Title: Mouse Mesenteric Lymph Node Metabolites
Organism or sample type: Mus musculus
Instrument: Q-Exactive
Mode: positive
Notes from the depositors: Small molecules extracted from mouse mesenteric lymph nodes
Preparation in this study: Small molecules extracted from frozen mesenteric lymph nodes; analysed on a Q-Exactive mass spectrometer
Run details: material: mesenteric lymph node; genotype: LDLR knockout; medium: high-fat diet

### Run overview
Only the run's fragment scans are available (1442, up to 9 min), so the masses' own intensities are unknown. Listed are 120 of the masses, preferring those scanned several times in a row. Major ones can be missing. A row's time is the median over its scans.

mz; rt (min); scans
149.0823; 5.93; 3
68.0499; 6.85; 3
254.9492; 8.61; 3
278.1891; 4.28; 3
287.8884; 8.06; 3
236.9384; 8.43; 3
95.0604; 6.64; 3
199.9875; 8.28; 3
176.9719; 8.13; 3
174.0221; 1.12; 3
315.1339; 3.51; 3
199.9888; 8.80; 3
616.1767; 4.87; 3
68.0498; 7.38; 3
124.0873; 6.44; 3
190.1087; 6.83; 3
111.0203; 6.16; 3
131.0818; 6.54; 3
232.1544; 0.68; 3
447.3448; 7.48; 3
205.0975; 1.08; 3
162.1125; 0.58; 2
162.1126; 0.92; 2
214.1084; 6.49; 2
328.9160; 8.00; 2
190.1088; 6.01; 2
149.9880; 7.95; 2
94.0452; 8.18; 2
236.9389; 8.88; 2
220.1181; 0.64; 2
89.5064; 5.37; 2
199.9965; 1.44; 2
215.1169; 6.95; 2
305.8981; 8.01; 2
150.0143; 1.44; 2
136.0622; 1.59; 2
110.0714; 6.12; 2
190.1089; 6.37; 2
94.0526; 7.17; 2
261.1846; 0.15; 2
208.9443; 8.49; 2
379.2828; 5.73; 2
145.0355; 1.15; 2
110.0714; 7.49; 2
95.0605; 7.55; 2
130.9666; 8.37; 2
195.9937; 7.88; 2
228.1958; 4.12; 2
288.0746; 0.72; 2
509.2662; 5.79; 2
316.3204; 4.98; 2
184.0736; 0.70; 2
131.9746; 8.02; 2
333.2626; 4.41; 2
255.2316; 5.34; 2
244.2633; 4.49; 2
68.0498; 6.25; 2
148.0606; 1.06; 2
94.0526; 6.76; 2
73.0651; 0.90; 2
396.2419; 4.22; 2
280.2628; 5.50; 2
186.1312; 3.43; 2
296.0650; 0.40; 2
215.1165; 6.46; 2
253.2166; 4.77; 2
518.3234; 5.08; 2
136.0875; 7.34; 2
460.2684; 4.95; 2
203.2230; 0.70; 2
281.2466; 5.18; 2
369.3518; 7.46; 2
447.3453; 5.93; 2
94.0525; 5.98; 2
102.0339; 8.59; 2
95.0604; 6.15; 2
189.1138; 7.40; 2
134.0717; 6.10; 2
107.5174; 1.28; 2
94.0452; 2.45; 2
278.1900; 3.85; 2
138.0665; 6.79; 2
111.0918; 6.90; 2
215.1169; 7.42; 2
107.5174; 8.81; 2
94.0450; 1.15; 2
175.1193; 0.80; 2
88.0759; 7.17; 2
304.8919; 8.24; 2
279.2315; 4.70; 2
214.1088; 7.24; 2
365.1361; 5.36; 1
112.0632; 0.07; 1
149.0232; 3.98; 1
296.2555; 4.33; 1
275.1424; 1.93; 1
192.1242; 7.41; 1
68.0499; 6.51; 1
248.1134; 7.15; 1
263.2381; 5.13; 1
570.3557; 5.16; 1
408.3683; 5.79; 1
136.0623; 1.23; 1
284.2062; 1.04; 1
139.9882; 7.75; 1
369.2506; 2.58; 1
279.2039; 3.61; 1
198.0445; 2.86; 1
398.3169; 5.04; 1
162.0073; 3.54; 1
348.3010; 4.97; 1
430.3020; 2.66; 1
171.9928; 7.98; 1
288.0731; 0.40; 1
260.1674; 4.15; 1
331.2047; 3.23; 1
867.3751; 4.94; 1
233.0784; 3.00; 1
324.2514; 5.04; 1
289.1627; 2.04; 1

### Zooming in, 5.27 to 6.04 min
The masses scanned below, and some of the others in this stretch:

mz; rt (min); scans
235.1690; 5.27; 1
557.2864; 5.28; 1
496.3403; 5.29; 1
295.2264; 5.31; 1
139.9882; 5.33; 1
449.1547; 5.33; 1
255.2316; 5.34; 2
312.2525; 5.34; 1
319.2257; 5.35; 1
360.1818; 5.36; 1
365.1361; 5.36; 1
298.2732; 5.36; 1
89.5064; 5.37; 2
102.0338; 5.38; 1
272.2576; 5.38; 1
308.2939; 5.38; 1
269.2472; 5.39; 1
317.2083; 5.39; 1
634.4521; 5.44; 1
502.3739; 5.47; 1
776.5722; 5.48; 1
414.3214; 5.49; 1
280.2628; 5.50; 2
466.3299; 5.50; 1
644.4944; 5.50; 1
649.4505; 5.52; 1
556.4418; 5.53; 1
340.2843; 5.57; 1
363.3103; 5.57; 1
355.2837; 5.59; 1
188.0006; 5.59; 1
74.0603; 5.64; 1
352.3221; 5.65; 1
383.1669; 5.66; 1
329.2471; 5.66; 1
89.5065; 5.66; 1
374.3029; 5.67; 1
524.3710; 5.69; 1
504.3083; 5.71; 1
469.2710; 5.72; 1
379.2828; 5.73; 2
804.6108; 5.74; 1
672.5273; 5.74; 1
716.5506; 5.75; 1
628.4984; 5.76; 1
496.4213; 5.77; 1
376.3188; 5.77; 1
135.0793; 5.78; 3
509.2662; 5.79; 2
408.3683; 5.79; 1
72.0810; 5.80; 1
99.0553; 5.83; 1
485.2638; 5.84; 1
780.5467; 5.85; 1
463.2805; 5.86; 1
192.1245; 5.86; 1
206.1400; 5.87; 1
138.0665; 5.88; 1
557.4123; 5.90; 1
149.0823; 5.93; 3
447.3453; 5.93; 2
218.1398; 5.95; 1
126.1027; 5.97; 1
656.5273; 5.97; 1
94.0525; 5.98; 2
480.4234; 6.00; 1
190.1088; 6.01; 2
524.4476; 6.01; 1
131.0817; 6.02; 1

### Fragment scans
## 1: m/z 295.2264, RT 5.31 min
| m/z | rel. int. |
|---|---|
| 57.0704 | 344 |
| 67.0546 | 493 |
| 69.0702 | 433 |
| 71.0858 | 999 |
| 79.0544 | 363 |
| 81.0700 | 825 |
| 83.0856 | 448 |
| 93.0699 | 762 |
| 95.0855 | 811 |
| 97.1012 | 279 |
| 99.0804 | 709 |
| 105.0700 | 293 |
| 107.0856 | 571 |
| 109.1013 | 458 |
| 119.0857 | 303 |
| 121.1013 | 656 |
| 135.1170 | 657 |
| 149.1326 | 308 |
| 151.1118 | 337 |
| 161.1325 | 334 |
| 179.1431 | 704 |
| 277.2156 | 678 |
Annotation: [M+H]+ of FA 18:3;O, C18H30O3; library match, given at the level the spectrum supports.
Peak assignments:
- 277.2156 C18H29O2+ loss of H2O
- 179.1431 C12H19O+ loss of C6H12O2
- 161.1325 C12H17+ loss of C6H14O3
- 151.1118 C10H15O+ loss of C8H16O2
- 149.1326 C11H17+ loss of C7H14O3
- 135.1170 C10H15+ loss of C8H16O3
- 121.1013 C9H13+ loss of C9H18O3
- 119.0857 C9H11+ loss of C9H20O3
- 109.1013 C8H13+ loss of C10H18O3
- 107.0856 C8H11+ loss of C10H20O3
- 105.0700 C8H9+ loss of C10H22O3
- 99.0804 C6H11O+ loss of C12H20O2
- 97.1012 C7H13+ loss of C11H18O3
- 95.0855 C7H11+
- 93.0699 C7H9+
- 83.0856 C6H11+
- 81.0700 C6H9+
- 79.0544 C6H7+
- 71.0858 C5H11+
- 69.0702 C5H9+
- 67.0546 C5H7+
- 57.0704 C4H9+

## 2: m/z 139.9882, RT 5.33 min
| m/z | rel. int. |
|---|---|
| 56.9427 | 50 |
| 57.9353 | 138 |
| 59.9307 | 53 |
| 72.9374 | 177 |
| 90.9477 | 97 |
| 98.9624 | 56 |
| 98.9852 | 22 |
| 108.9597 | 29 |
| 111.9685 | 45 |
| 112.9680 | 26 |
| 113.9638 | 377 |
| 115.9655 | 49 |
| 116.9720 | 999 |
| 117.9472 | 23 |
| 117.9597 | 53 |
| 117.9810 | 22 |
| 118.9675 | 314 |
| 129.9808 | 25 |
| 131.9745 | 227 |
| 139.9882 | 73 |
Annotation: Reads as inorganic or metal-containing ion.

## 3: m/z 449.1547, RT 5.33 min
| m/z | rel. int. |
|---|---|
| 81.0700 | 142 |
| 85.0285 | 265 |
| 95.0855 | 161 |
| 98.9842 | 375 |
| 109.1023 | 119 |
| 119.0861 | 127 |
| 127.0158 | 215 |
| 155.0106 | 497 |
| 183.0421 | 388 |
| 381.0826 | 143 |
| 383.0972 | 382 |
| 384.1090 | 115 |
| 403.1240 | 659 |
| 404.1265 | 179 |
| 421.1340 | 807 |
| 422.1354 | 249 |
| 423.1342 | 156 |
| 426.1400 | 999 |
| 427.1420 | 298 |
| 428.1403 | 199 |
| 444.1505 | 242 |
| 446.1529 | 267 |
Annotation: Low-mass fragments fit 119.0861 C9H11+, 109.1023 C8H13+, 95.0855 C7H11+, 85.0285 C4H5O2+, 81.0700 C6H9+. No confident formula. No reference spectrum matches.

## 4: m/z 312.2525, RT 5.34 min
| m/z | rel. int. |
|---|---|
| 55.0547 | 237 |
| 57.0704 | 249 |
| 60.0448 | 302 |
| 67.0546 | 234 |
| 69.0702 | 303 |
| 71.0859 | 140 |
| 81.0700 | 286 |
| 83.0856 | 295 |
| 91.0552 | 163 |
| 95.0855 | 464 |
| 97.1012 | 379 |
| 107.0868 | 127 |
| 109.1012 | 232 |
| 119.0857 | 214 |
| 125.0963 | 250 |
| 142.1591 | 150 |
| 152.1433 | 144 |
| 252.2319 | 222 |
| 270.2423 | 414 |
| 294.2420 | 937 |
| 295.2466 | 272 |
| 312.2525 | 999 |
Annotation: Appears at about the same time as scan 1, and together they fit one molecule, C18H30O3, as [M+H]+ there and [M+NH4]+ here. So this ion is probably C18H34NO3+.
Peak assignments:
- 312.2525 precursor
- 294.2420 C18H32NO2+ loss of H2O
- 270.2423 C16H32NO2+ loss of C2H2O
- 252.2319 C16H30NO+ loss of C2H4O2
- 152.1433 C10H18N+ loss of C8H16O3
- 142.1591 C9H20N+ loss of C9H14O3
- 125.0963 C8H13O+ loss of C10H21NO2
- 119.0857 C9H11+
- 109.1012 C8H13+
- 107.0868 C8H11+
- 97.1012 C7H13+
- 95.0855 C7H11+
- 91.0552 C7H7+
- 83.0856 C6H11+
- 81.0700 C6H9+
- 71.0859 C5H11+
- 69.0702 C5H9+
- 67.0546 C5H7+
- 60.0448 C2H6NO+
- 57.0704 C4H9+
- 55.0547 C4H7+

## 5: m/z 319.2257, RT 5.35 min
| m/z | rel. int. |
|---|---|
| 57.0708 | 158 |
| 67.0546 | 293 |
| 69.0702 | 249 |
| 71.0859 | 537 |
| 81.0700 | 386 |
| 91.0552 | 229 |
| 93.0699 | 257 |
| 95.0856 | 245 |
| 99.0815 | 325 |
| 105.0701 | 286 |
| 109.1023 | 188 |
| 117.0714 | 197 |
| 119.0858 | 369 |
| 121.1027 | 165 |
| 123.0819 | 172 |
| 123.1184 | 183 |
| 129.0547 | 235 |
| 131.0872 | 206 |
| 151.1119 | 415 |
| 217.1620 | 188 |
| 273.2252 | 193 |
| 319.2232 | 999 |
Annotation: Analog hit: FA 20:4;O | [M+H-H2O]+ | delta +15.9949 | +O. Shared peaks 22, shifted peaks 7. Ion formula C20H31O3+. Treat the relationship as a lead only.
Peak assignments:
- 319.2232 precursor
- 151.1119 C10H15O+ loss of C10H16O2
- 119.0858 C9H11+
- 109.1023 C8H13+
- 105.0701 C8H9+
- 99.0815 C6H11O+
- 95.0856 C7H11+
- 93.0699 C7H9+
- 91.0552 C7H7+
- 81.0700 C6H9+
- 71.0859 C5H11+
- 69.0702 C5H9+
- 67.0546 C5H7+
- 57.0708 C4H9+

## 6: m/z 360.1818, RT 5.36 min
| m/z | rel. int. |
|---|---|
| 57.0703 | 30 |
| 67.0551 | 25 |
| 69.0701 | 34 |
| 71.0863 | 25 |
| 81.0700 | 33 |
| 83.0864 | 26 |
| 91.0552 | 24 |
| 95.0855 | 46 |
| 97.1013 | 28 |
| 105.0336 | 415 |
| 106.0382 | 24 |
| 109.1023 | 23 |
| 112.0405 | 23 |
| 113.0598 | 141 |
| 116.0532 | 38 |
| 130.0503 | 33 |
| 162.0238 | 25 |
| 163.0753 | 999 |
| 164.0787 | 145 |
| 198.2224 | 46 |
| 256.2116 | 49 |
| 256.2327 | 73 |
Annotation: Tentatively Di(propylene glycol) dibenzoate, CC(COCC(C)OC(=O)c1ccccc1)OC(=O)c1ccccc1 (C20H22O5, [M+NH4]+).
Chance of each structure for C20H22O5 [M+NH4]+:
- Di(propylene glycol) dibenzoate, CC(COCC(C)OC(=O)c1ccccc1)OC(=O)c1ccccc1 60%
- 2-(2-benzoyloxypropoxy)propyl benzoate, CC(COC(=O)c1ccccc1)OCC(C)OC(=O)c1ccccc1 14%
- 2-(1-benzoyloxypropan-2-yloxy)propyl benzoate, CC(COC(=O)c1ccccc1)OC(C)COC(=O)c1ccccc1 6%
- 3-(3-benzoyloxypropoxy)propyl benzoate, O=C(OCCCOCCCOC(=O)c1ccccc1)c1ccccc1 4%
- not listed 16%
Peak assignments:
- 163.0753 C10H11O2+ loss of C10H15NO3
- 113.0598 C6H9O2+
- 105.0336 C7H5O+
- 95.0855 C7H11+

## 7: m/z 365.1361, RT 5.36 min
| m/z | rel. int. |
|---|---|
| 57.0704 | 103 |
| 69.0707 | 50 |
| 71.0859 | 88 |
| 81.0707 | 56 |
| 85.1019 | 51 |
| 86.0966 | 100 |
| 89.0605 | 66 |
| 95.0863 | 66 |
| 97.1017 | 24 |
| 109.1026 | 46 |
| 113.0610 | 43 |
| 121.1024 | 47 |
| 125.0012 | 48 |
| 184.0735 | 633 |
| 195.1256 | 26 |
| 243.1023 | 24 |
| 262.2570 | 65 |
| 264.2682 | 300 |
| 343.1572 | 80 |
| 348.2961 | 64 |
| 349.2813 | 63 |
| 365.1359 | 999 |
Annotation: Appears at about the same time as scan 6, and the two masses fit one molecule, C20H22O5, as [M+NH4]+ there and [M+Na]+ here. From this scan alone: Low-mass fragments fit 121.1024 C9H13+, 113.0610 C6H9O2+, 95.0863 C7H11+, 89.0605 C4H9O2+, 86.0966 C5H12N+, 85.1019 C6H13+, 81.0707 C6H9+, 71.0859 C5H11+, 69.0707 C5H9+, 57.0704 C4H9+. No confident formula. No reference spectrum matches.

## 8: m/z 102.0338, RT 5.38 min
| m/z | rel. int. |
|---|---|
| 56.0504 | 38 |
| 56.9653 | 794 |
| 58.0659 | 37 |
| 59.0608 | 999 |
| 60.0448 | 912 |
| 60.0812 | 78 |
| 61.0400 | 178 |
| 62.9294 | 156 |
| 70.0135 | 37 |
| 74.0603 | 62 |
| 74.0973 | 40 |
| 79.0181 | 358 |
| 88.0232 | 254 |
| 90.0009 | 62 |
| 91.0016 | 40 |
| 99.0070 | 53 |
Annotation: No confident formula. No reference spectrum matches.

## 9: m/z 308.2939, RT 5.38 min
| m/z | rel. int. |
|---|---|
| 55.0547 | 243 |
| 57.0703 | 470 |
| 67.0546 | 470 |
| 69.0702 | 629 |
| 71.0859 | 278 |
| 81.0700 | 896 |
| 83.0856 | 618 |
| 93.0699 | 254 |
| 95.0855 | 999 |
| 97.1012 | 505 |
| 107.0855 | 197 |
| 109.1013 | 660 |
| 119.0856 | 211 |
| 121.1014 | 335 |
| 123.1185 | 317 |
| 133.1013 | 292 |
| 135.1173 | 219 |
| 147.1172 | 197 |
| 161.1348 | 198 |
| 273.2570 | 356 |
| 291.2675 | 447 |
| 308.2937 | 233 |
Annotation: Tentatively the lipid FA 20:2 amide (C20H37NO, [M+H]+).
Peak assignments:
- 308.2937 precursor
- 291.2675 C20H35O+ loss of NH3
- 273.2570 C20H33+ loss of H2O + NH3
- 147.1172 C11H15+
- 135.1173 C10H15+ loss of C10H23NO
- 133.1013 C10H13+
- 121.1014 C9H13+ loss of C11H25NO
- 119.0856 C9H11+
- 109.1013 C8H13+ loss of C12H25NO
- 107.0855 C8H11+
- 97.1012 C7H13+
- 95.0855 C7H11+
- 93.0699 C7H9+
- 83.0856 C6H11+
- 81.0700 C6H9+
- 71.0859 C5H11+
- 69.0702 C5H9+
- 67.0546 C5H7+
- 57.0703 C4H9+
- 55.0547 C4H7+

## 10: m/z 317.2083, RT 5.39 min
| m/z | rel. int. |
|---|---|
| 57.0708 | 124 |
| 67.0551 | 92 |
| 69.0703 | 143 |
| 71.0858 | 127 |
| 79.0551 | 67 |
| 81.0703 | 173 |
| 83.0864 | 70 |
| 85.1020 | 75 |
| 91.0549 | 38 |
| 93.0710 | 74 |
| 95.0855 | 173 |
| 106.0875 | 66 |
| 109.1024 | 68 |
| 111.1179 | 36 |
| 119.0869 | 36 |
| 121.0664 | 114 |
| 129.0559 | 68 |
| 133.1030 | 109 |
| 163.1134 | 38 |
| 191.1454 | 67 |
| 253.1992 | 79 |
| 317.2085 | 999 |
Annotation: Ion C18H30NaO3+, likely [M+Na]+ of C18H30O3; structure open.
Peak assignments:
- 317.2085 precursor
- 111.1179 C8H15+
- 109.1024 C8H13+
- 95.0855 C7H11+
- 93.0710 C7H9+
- 91.0549 C7H7+
- 85.1020 C6H13+
- 83.0864 C6H11+
- 81.0703 C6H9+
- 79.0551 C6H7+
- 71.0858 C5H11+
- 69.0703 C5H9+
- 67.0551 C5H7+
- 57.0708 C4H9+

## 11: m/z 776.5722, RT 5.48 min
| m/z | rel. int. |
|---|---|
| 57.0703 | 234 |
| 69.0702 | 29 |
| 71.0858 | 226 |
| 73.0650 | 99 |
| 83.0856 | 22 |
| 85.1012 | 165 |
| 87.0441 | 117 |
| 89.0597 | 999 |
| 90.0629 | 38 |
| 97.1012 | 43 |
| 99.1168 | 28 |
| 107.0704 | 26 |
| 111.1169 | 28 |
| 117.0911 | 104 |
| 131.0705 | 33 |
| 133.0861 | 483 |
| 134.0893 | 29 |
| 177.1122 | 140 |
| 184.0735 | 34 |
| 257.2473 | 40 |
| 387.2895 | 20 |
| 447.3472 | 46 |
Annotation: Ion C38H82NO14+, likely [M+NH4]+ of C38H78O14; structure open.
Chance of each structure for C38H78O14 [M+NH4]+:
- CCCCCCCCCCCCOCCOCCOCCOCCOCCOCCOCCOCCOCCOCCOCCOCCOCCO 47%
- not listed 53%
Peak assignments:
- 177.1122 C8H17O4+
- 133.0861 C6H13O3+
- 117.0911 C6H13O2+
- 97.1012 C7H13+
- 89.0597 C4H9O2+
- 87.0441 C4H7O2+
- 85.1012 C6H13+
- 73.0650 C4H9O+
- 71.0858 C5H11+
- 57.0703 C4H9+

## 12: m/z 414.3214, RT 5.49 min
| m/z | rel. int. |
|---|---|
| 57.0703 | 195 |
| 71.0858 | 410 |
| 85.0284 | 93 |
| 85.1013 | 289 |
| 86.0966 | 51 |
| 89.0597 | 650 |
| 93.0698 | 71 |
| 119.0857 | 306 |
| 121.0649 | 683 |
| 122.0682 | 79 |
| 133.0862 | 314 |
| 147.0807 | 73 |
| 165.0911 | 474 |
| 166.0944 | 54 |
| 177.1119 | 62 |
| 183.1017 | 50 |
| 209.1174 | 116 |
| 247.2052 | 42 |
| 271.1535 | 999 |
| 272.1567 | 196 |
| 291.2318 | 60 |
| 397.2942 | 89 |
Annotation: The ion is C23H44NO5+.
Peak assignments:
- 397.2942 C23H41O5+ loss of NH3
- 271.1535 C14H23O5+ loss of C9H21N
- 209.1174 C12H17O3+
- 183.1017 C10H15O3+
- 165.0911 C10H13O2+
- 147.0807 C10H11O+
- 121.0649 C8H9O+
- 119.0857 C9H11+
- 93.0698 C7H9+
- 85.1013 C6H13+
- 85.0284 C4H5O2+
- 71.0858 C5H11+
- 57.0703 C4H9+

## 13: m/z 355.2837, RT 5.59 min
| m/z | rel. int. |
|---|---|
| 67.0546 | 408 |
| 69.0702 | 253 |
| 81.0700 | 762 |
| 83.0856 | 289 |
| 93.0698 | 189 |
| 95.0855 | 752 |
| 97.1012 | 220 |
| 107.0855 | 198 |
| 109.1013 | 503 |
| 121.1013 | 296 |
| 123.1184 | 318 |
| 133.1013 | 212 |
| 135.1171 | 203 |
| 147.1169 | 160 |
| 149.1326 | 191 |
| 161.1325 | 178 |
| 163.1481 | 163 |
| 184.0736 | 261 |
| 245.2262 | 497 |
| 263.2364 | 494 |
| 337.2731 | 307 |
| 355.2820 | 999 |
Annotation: C21H38O4, [M+H]+: MG 18:2 or an isomer (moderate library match).
Peak assignments:
- 355.2820 precursor
- 337.2731 C21H37O3+ loss of H2O
- 263.2364 C18H31O+ loss of C3H8O3
- 245.2262 C18H29+
- 163.1481 C12H19+ loss of C9H20O4
- 161.1325 C12H17+
- 149.1326 C11H17+
- 147.1169 C11H15+
- 135.1171 C10H15+
- 133.1013 C10H13+
- 121.1013 C9H13+
- 109.1013 C8H13+
- 107.0855 C8H11+
- 97.1012 C7H13+
- 95.0855 C7H11+
- 93.0698 C7H9+
- 83.0856 C6H11+
- 81.0700 C6H9+

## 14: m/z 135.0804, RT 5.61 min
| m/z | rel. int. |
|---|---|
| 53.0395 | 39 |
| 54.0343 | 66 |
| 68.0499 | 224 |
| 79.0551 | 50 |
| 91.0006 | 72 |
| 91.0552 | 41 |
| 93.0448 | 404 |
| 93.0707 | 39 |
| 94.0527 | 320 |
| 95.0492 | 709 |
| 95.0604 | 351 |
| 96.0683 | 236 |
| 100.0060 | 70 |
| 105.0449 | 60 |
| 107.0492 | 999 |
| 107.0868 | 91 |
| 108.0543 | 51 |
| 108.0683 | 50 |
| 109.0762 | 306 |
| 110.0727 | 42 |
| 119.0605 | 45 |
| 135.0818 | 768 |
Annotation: The ion is C9H11O+.

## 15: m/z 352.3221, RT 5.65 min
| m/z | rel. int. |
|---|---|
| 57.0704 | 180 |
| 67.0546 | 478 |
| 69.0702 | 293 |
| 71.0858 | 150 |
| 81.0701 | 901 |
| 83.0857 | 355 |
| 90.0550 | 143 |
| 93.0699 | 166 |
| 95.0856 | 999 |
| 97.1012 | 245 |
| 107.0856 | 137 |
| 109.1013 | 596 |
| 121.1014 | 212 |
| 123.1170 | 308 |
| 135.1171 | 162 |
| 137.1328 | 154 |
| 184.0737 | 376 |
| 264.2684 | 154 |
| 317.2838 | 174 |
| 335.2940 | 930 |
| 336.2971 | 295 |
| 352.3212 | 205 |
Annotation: Level 4: C22H41NO2 | [M+H]+.
Peak assignments:
- 352.3212 precursor
- 335.2940 C22H39O2+ loss of NH3
- 317.2838 C22H37O+ loss of H2O + NH3
- 264.2684 C18H34N+ loss of C4H8O2
- 137.1328 C10H17+
- 135.1171 C10H15+
- 123.1170 C9H15+
- 121.1014 C9H13+
- 109.1013 C8H13+
- 107.0856 C8H11+
- 97.1012 C7H13+
- 95.0856 C7H11+
- 93.0699 C7H9+
- 90.0550 C3H8NO2+
- 83.0857 C6H11+
- 81.0701 C6H9+
- 71.0858 C5H11+
- 69.0702 C5H9+
- 67.0546 C5H7+
- 57.0704 C4H9+

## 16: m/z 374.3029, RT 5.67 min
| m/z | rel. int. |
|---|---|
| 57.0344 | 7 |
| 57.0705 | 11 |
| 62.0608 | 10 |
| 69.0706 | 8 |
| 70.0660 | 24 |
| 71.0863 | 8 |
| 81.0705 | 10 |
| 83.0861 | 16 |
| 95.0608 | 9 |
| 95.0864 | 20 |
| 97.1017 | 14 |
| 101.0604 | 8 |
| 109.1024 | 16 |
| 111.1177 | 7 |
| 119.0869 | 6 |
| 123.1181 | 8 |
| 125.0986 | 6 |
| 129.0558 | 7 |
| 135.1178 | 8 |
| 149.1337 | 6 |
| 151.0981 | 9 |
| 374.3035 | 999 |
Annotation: Appears at about the same time as scan 15, and together they fit one molecule, C22H41NO2, as [M+H]+ there and [M+Na]+ here. So this ion is probably C22H41NNaO2+.
Peak assignments:
- 374.3035 precursor
- 151.0981 C9H13NO+•
- 149.1337 C11H17+
- 135.1178 C10H15+
- 111.1177 C8H15+
- 109.1024 C8H13+
- 101.0604 C5H9O2+
- 97.1017 C7H13+
- 95.0864 C7H11+
- 83.0861 C6H11+
- 81.0705 C6H9+
- 71.0863 C5H11+
- 70.0660 C4H8N+
- 69.0706 C5H9+
- 62.0608 C2H8NO+
- 57.0705 C4H9+
- 57.0344 C3H5O+

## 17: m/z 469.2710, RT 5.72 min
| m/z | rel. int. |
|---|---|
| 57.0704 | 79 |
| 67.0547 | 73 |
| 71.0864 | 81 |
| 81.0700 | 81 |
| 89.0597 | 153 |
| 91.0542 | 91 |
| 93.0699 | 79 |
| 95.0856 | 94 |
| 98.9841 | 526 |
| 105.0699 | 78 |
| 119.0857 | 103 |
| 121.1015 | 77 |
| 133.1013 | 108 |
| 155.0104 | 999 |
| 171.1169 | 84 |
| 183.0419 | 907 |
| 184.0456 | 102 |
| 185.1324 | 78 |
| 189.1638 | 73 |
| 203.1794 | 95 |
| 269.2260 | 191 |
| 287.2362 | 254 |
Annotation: The ion is C25H42O6P+. Another ion of the same compound would help confirm this.
Peak assignments:
- 287.2362 C20H31O+ loss of C5H11O5P
- 269.2260 C20H29+
- 203.1794 C15H23+
- 189.1638 C14H21+
- 185.1324 C14H17+
- 183.0419 C5H12O5P+
- 171.1169 C13H15+
- 155.0104 C3H8O5P+
- 133.1013 C10H13+
- 121.1015 C9H13+
- 119.0857 C9H11+
- 105.0699 C8H9+
- 98.9841 H4O4P+
- 95.0856 C7H11+
- 93.0699 C7H9+
- 91.0542 C7H7+
- 81.0700 C6H9+
- 71.0864 C5H11+
- 67.0547 C5H7+
- 57.0704 C4H9+

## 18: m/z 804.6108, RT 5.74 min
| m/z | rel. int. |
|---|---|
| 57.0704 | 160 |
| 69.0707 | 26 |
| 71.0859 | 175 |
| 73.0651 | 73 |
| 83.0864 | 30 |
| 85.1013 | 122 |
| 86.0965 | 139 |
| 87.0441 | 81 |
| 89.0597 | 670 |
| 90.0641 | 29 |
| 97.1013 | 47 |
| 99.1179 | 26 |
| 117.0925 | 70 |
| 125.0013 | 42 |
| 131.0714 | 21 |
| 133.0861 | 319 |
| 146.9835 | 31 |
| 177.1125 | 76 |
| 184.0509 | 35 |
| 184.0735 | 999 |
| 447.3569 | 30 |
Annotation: Ion formula probably C44H87NO9P+.
Peak assignments:
- 184.0735 C5H15NO4P+
- 97.1013 C7H13+
- 87.0441 C4H7O2+
- 86.0965 C5H12N+
- 85.1013 C6H13+
- 73.0651 C4H9O+
- 71.0859 C5H11+
- 57.0704 C4H9+

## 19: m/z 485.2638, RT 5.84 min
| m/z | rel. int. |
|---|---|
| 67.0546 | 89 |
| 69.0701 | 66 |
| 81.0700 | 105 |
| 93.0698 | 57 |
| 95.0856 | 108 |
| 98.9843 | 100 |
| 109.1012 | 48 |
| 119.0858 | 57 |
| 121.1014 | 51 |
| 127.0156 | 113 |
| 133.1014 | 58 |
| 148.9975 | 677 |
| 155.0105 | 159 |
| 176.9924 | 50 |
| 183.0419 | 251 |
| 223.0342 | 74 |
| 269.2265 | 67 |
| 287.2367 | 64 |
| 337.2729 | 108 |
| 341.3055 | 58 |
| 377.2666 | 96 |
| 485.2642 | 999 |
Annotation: Ion C23H43NaO7P+, likely [M+Na]+ of C23H43O7P; structure open.
Chance of each structure for C23H43O7P [M+Na]+:
- CCCCCC=CCC=CCCCCCCCC(=O)OCC(O)COP(=O)(O)OCC 47%
- CCCCCC=CCC=CCCCCCCCC(=O)OC(CO)COP(=O)(O)OCC (in silico) 4%
- not listed 49%
Peak assignments:
- 485.2642 precursor
- 341.3055 C21H41O3+ loss of C2H2NaO4P
- 269.2265 C20H29+
- 223.0342 C5H13NaO6P+
- 176.9924 C3H7NaO5P+
- 148.9975 C2H7NaO4P+
- 133.1014 C10H13+
- 121.1014 C9H13+
- 119.0858 C9H11+
- 109.1012 C8H13+
- 95.0856 C7H11+
- 93.0698 C7H9+
- 81.0700 C6H9+
- 69.0701 C5H9+
- 67.0546 C5H7+

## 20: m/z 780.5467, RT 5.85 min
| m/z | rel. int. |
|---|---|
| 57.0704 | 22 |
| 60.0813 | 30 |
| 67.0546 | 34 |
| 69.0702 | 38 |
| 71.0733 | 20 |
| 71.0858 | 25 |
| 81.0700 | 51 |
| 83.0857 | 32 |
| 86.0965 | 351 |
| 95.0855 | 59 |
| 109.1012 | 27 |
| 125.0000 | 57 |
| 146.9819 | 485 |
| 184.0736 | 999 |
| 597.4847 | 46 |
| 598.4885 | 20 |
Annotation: Tentatively the lipid PC 36:5 (C44H78NO8P, [M+H]+).
Peak assignments:
- 184.0736 C5H15NO4P+
- 125.0000 C2H6O4P+
- 95.0855 C7H11+
- 86.0965 C5H12N+
- 81.0700 C6H9+

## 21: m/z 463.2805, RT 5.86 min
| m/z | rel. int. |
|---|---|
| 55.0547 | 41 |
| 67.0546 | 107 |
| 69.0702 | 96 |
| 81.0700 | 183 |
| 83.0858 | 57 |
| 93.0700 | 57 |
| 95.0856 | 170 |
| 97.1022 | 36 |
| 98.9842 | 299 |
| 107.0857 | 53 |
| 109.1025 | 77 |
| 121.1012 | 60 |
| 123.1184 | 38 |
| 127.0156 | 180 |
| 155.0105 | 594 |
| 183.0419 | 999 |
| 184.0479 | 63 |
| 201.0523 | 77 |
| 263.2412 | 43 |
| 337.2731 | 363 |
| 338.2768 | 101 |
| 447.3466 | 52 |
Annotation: Comes out with scan 19, and the two masses fit one molecule, C23H43O7P, as [M+Na]+ there and [M+H]+ here. Tentatively CCCCCC=CCC=CCCCCCCCC(=O)OCC(O)COP(=O)(O)OCC or a related isomer (C23H43O7P, [M+H]+). Class: Glycerophospholipids.
Peak assignments:
- 337.2731 C21H37O3+ loss of C2H7O4P
- 201.0523 C5H14O6P+
- 183.0419 C5H12O5P+
- 155.0105 C3H8O5P+
- 127.0156 C2H8O4P+
- 121.1012 C9H13+
- 107.0857 C8H11+
- 98.9842 H4O4P+
- 95.0856 C7H11+
- 93.0700 C7H9+
- 83.0858 C6H11+
- 81.0700 C6H9+
- 69.0702 C5H9+
- 67.0546 C5H7+
- 55.0547 C4H7+

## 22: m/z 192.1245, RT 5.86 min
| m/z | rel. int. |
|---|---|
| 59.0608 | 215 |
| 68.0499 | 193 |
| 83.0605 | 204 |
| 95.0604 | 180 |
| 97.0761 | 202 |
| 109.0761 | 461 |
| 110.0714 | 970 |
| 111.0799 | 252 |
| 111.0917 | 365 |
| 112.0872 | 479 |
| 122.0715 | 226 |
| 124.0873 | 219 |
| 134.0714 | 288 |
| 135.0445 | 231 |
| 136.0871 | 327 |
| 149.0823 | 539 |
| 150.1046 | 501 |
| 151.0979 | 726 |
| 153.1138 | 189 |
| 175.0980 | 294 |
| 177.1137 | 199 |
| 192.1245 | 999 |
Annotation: The ion is C9H14N5+.
Peak assignments:
- 192.1245 precursor
- 175.0980 C9H11N4+ loss of NH3
- 153.1138 C7H13N4+ loss of C2HN
- 151.0979 C7H11N4+ loss of C2H3N
- 149.0823 C7H9N4+ loss of C2H5N
- 136.0871 C7H10N3+ loss of C2H4N2
- 134.0714 C7H8N3+ loss of C2H6N2
- 124.0873 C6H10N3+ loss of C3H4N2
- 122.0715 C6H8N3+ loss of C3H6N2
- 112.0872 C5H10N3+ loss of C4H4N2
- 111.0917 C6H11N2+ loss of C3H3N3
- 110.0714 C5H8N3+ loss of C4H6N2
- 109.0761 C6H9N2+ loss of C3H5N3
- 97.0761 C5H9N2+ loss of C4H5N3
- 95.0604 C5H7N2+ loss of C4H7N3
- 83.0605 C4H7N2+ loss of C5H7N3
- 68.0499 C4H6N+ loss of C5H8N4
- 59.0608 C2H7N2+ loss of C7H7N3

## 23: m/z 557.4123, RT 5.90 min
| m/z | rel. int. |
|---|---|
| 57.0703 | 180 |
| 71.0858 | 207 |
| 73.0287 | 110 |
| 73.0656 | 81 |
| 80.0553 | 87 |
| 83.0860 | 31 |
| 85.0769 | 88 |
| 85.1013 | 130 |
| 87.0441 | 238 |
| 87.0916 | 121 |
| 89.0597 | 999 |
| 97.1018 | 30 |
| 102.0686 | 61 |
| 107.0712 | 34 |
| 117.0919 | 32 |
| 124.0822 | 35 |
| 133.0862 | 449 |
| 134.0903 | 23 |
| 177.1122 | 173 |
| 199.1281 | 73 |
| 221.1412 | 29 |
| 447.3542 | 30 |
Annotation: Low-mass fragments fit 89.0597 C4H9O2+, 87.0916 C4H11N2+, 87.0441 C4H7O2+, 85.1013 C6H13+, 85.0769 C4H9N2+, 73.0656 C4H9O+, 73.0287 C3H5O2+, 71.0858 C5H11+, 57.0703 C4H9+. Commonly read as 89.0597 (polyethylene glycol unit), though other structures fit. No confident formula. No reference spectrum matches.

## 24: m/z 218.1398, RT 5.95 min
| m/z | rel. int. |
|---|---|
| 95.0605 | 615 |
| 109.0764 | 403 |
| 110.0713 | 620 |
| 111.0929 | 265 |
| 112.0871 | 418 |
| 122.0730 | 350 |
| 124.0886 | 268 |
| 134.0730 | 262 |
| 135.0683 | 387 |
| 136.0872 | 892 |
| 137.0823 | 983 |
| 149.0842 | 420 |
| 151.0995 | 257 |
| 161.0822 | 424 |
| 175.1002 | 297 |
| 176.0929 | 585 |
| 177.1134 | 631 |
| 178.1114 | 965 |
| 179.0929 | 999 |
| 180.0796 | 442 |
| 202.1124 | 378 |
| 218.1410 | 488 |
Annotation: Ion formula probably C11H16N5+. The call may need more than this one scan.
Peak assignments:
- 218.1410 precursor
- 176.0929 C8H10N5+ loss of C3H6
- 161.0822 C8H9N4+ loss of C3H7N
- 137.0823 C6H9N4+ loss of C5H7N
- 136.0872 C7H10N3+ loss of C4H6N2
- 112.0871 C5H10N3+ loss of C6H6N2
- 111.0929 C6H11N2+ loss of C5H5N3
- 110.0713 C5H8N3+ loss of C6H8N2
- 109.0764 C6H9N2+ loss of C5H7N3
- 95.0605 C5H7N2+ loss of C6H9N3

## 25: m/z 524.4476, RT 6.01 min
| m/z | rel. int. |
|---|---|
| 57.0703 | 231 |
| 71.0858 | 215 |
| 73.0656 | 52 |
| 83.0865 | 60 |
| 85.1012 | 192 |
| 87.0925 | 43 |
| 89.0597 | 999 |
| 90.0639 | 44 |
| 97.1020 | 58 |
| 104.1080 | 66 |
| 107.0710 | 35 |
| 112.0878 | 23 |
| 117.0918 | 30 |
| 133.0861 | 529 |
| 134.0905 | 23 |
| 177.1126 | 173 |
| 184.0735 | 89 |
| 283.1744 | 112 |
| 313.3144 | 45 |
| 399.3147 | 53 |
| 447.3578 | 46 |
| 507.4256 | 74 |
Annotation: Tentatively CCCCCCCCCCCCCCCCOCCOCCOCCOCCOCCOCCO or a related isomer (C28H58O7, [M+NH4]+). Class: Organooxygen compounds.
Peak assignments:
- 507.4256 C28H59O7+ loss of NH3
- 283.1744 C12H27O7+
- 97.1020 C7H13+
- 85.1012 C6H13+
- 83.0865 C6H11+
- 73.0656 C4H9O+
- 71.0858 C5H11+
- 57.0703 C4H9+

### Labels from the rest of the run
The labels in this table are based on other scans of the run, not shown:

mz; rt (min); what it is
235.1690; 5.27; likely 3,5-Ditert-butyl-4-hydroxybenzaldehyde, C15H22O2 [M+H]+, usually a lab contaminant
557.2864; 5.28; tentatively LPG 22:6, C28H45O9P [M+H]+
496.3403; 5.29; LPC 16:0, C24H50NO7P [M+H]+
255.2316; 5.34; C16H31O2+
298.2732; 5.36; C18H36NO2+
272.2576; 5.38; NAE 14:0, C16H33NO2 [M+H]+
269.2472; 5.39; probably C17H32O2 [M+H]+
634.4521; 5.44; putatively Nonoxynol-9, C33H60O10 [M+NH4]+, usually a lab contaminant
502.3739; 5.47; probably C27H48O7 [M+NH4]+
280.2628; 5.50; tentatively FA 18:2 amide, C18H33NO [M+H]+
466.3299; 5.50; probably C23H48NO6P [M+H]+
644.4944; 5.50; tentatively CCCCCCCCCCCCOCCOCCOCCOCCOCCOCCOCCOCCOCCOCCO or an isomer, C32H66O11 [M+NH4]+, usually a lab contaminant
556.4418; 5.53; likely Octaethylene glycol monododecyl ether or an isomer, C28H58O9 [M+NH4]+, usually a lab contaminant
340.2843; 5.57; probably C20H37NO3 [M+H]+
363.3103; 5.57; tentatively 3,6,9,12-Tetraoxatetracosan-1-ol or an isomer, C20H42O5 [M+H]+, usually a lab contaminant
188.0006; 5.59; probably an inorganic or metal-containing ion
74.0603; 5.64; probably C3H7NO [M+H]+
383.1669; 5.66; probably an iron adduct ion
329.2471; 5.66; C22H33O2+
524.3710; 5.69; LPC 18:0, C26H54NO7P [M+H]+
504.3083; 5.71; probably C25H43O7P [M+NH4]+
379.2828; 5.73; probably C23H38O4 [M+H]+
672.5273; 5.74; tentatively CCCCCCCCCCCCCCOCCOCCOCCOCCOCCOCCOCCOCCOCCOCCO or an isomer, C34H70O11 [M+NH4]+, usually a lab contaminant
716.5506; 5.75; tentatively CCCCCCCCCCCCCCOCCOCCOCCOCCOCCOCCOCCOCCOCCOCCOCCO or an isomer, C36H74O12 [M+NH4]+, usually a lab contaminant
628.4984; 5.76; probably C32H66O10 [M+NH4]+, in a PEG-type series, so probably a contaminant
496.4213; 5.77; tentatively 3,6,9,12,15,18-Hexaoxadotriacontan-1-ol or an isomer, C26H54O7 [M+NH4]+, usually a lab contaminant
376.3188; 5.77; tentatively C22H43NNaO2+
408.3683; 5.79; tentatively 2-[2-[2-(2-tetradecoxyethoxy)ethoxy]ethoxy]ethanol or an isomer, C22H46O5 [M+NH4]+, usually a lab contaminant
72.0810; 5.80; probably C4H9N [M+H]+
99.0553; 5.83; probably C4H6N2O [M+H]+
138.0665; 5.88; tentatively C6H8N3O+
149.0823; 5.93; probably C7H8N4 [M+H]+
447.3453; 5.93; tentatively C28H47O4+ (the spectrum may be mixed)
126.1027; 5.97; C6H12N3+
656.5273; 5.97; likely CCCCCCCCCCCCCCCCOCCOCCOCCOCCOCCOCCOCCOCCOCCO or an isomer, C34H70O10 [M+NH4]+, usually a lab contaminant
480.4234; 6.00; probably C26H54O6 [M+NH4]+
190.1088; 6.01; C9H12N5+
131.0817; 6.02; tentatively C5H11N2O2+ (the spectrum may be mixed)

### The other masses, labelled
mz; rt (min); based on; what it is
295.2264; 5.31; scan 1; putatively FA 18:3;O, C18H30O3 [M+H]+
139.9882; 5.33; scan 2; probably an inorganic or metal-containing ion
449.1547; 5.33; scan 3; unknown
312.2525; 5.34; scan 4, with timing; probably [M+NH4]+ of the molecule that gives 295.2264 (putatively FA 18:3;O)
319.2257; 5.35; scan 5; C20H31O3+
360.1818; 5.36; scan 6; tentatively Di(propylene glycol) dibenzoate, C20H22O5 [M+NH4]+, usually a lab contaminant
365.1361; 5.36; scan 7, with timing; probably [M+Na]+ of the molecule that gives 360.1818 (tentatively Di(propylene glycol) dibenzoate), usually a lab contaminant
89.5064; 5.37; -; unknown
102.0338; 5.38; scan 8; unknown
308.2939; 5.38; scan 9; tentatively FA 20:2 amide, C20H37NO [M+H]+
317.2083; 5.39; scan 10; probably C18H30O3 [M+Na]+
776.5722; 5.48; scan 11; probably C38H78O14 [M+NH4]+
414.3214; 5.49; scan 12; C23H44NO5+
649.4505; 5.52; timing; probably [M+Na]+ of the molecule that gives 644.4944 (tentatively CCCCCCCCCCCCOCCOCCOCCOCCOCCOCCOCCOCCOCCOCCO or an isomer), usually a lab contaminant
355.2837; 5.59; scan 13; tentatively MG 18:2 or an isomer, C21H38O4 [M+H]+
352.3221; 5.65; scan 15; probably C22H41NO2 [M+H]+
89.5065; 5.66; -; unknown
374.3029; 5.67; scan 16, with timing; probably [M+Na]+ of the molecule that gives 352.3221 (C22H41NO2)
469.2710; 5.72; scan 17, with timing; probably [M+H-H2O]+ of the molecule that gives 504.3083 (C25H43O7P)
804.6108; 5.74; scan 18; tentatively C44H87NO9P+
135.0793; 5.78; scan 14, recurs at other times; probably C9H11O+ (perhaps background, or a peak's tail)
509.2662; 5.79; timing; probably [M+Na]+ of the molecule that gives 504.3083 (C25H43O7P)
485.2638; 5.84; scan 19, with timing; probably [M+Na]+ of the molecule that gives 463.2805 (tentatively CCCCCC=CCC=CCCCCCCCC(=O)OCC(O)COP(=O)(O)OCC or an isomer)
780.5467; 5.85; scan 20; tentatively PC 36:5, C44H78NO8P [M+H]+
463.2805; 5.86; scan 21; tentatively CCCCCC=CCC=CCCCCCCCC(=O)OCC(O)COP(=O)(O)OCC or an isomer, C23H43O7P [M+H]+
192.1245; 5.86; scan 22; C9H14N5+
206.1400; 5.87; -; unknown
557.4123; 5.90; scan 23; unknown
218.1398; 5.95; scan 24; tentatively C11H16N5+
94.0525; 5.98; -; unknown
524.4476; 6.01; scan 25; tentatively CCCCCCCCCCCCCCCCOCCOCCOCCOCCOCCOCCO or an isomer, C28H58O7 [M+NH4]+, usually a lab contaminant

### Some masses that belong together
- At 5.31 min, 2 masses probably come from one molecule, putatively FA 18:3;O (C18H30O3): 295.2264 [M+H]+ and 312.2525 [M+NH4]+.
- At 5.36 min, 2 masses probably come from one molecule, tentatively Di(propylene glycol) dibenzoate (C20H22O5), usually a lab contaminant: 360.1818 [M+NH4]+ and 365.1361 [M+Na]+.
- At 5.50 min, 2 masses probably come from one molecule, tentatively CCCCCCCCCCCCOCCOCCOCCOCCOCCOCCOCCOCCOCCOCCO or an isomer (C32H66O11), usually a lab contaminant: 644.4944 [M+NH4]+ and 649.4505 [M+Na]+.
- At 5.65 min, 2 masses probably come from one molecule, C22H41NO2: 352.3221 [M+H]+ and 374.3029 [M+Na]+.
- At 5.71 min, 3 masses probably come from one molecule, C25H43O7P: 504.3083 [M+NH4]+, 509.2662 [M+Na]+ and 469.2710 [M+H-H2O]+.
- At 5.86 min, 2 masses probably come from one molecule, tentatively CCCCCC=CCC=CCCCCCCCC(=O)OCC(O)COP(=O)(O)OCC or an isomer (C23H43O7P): 463.2805 [M+H]+ and 485.2638 [M+Na]+.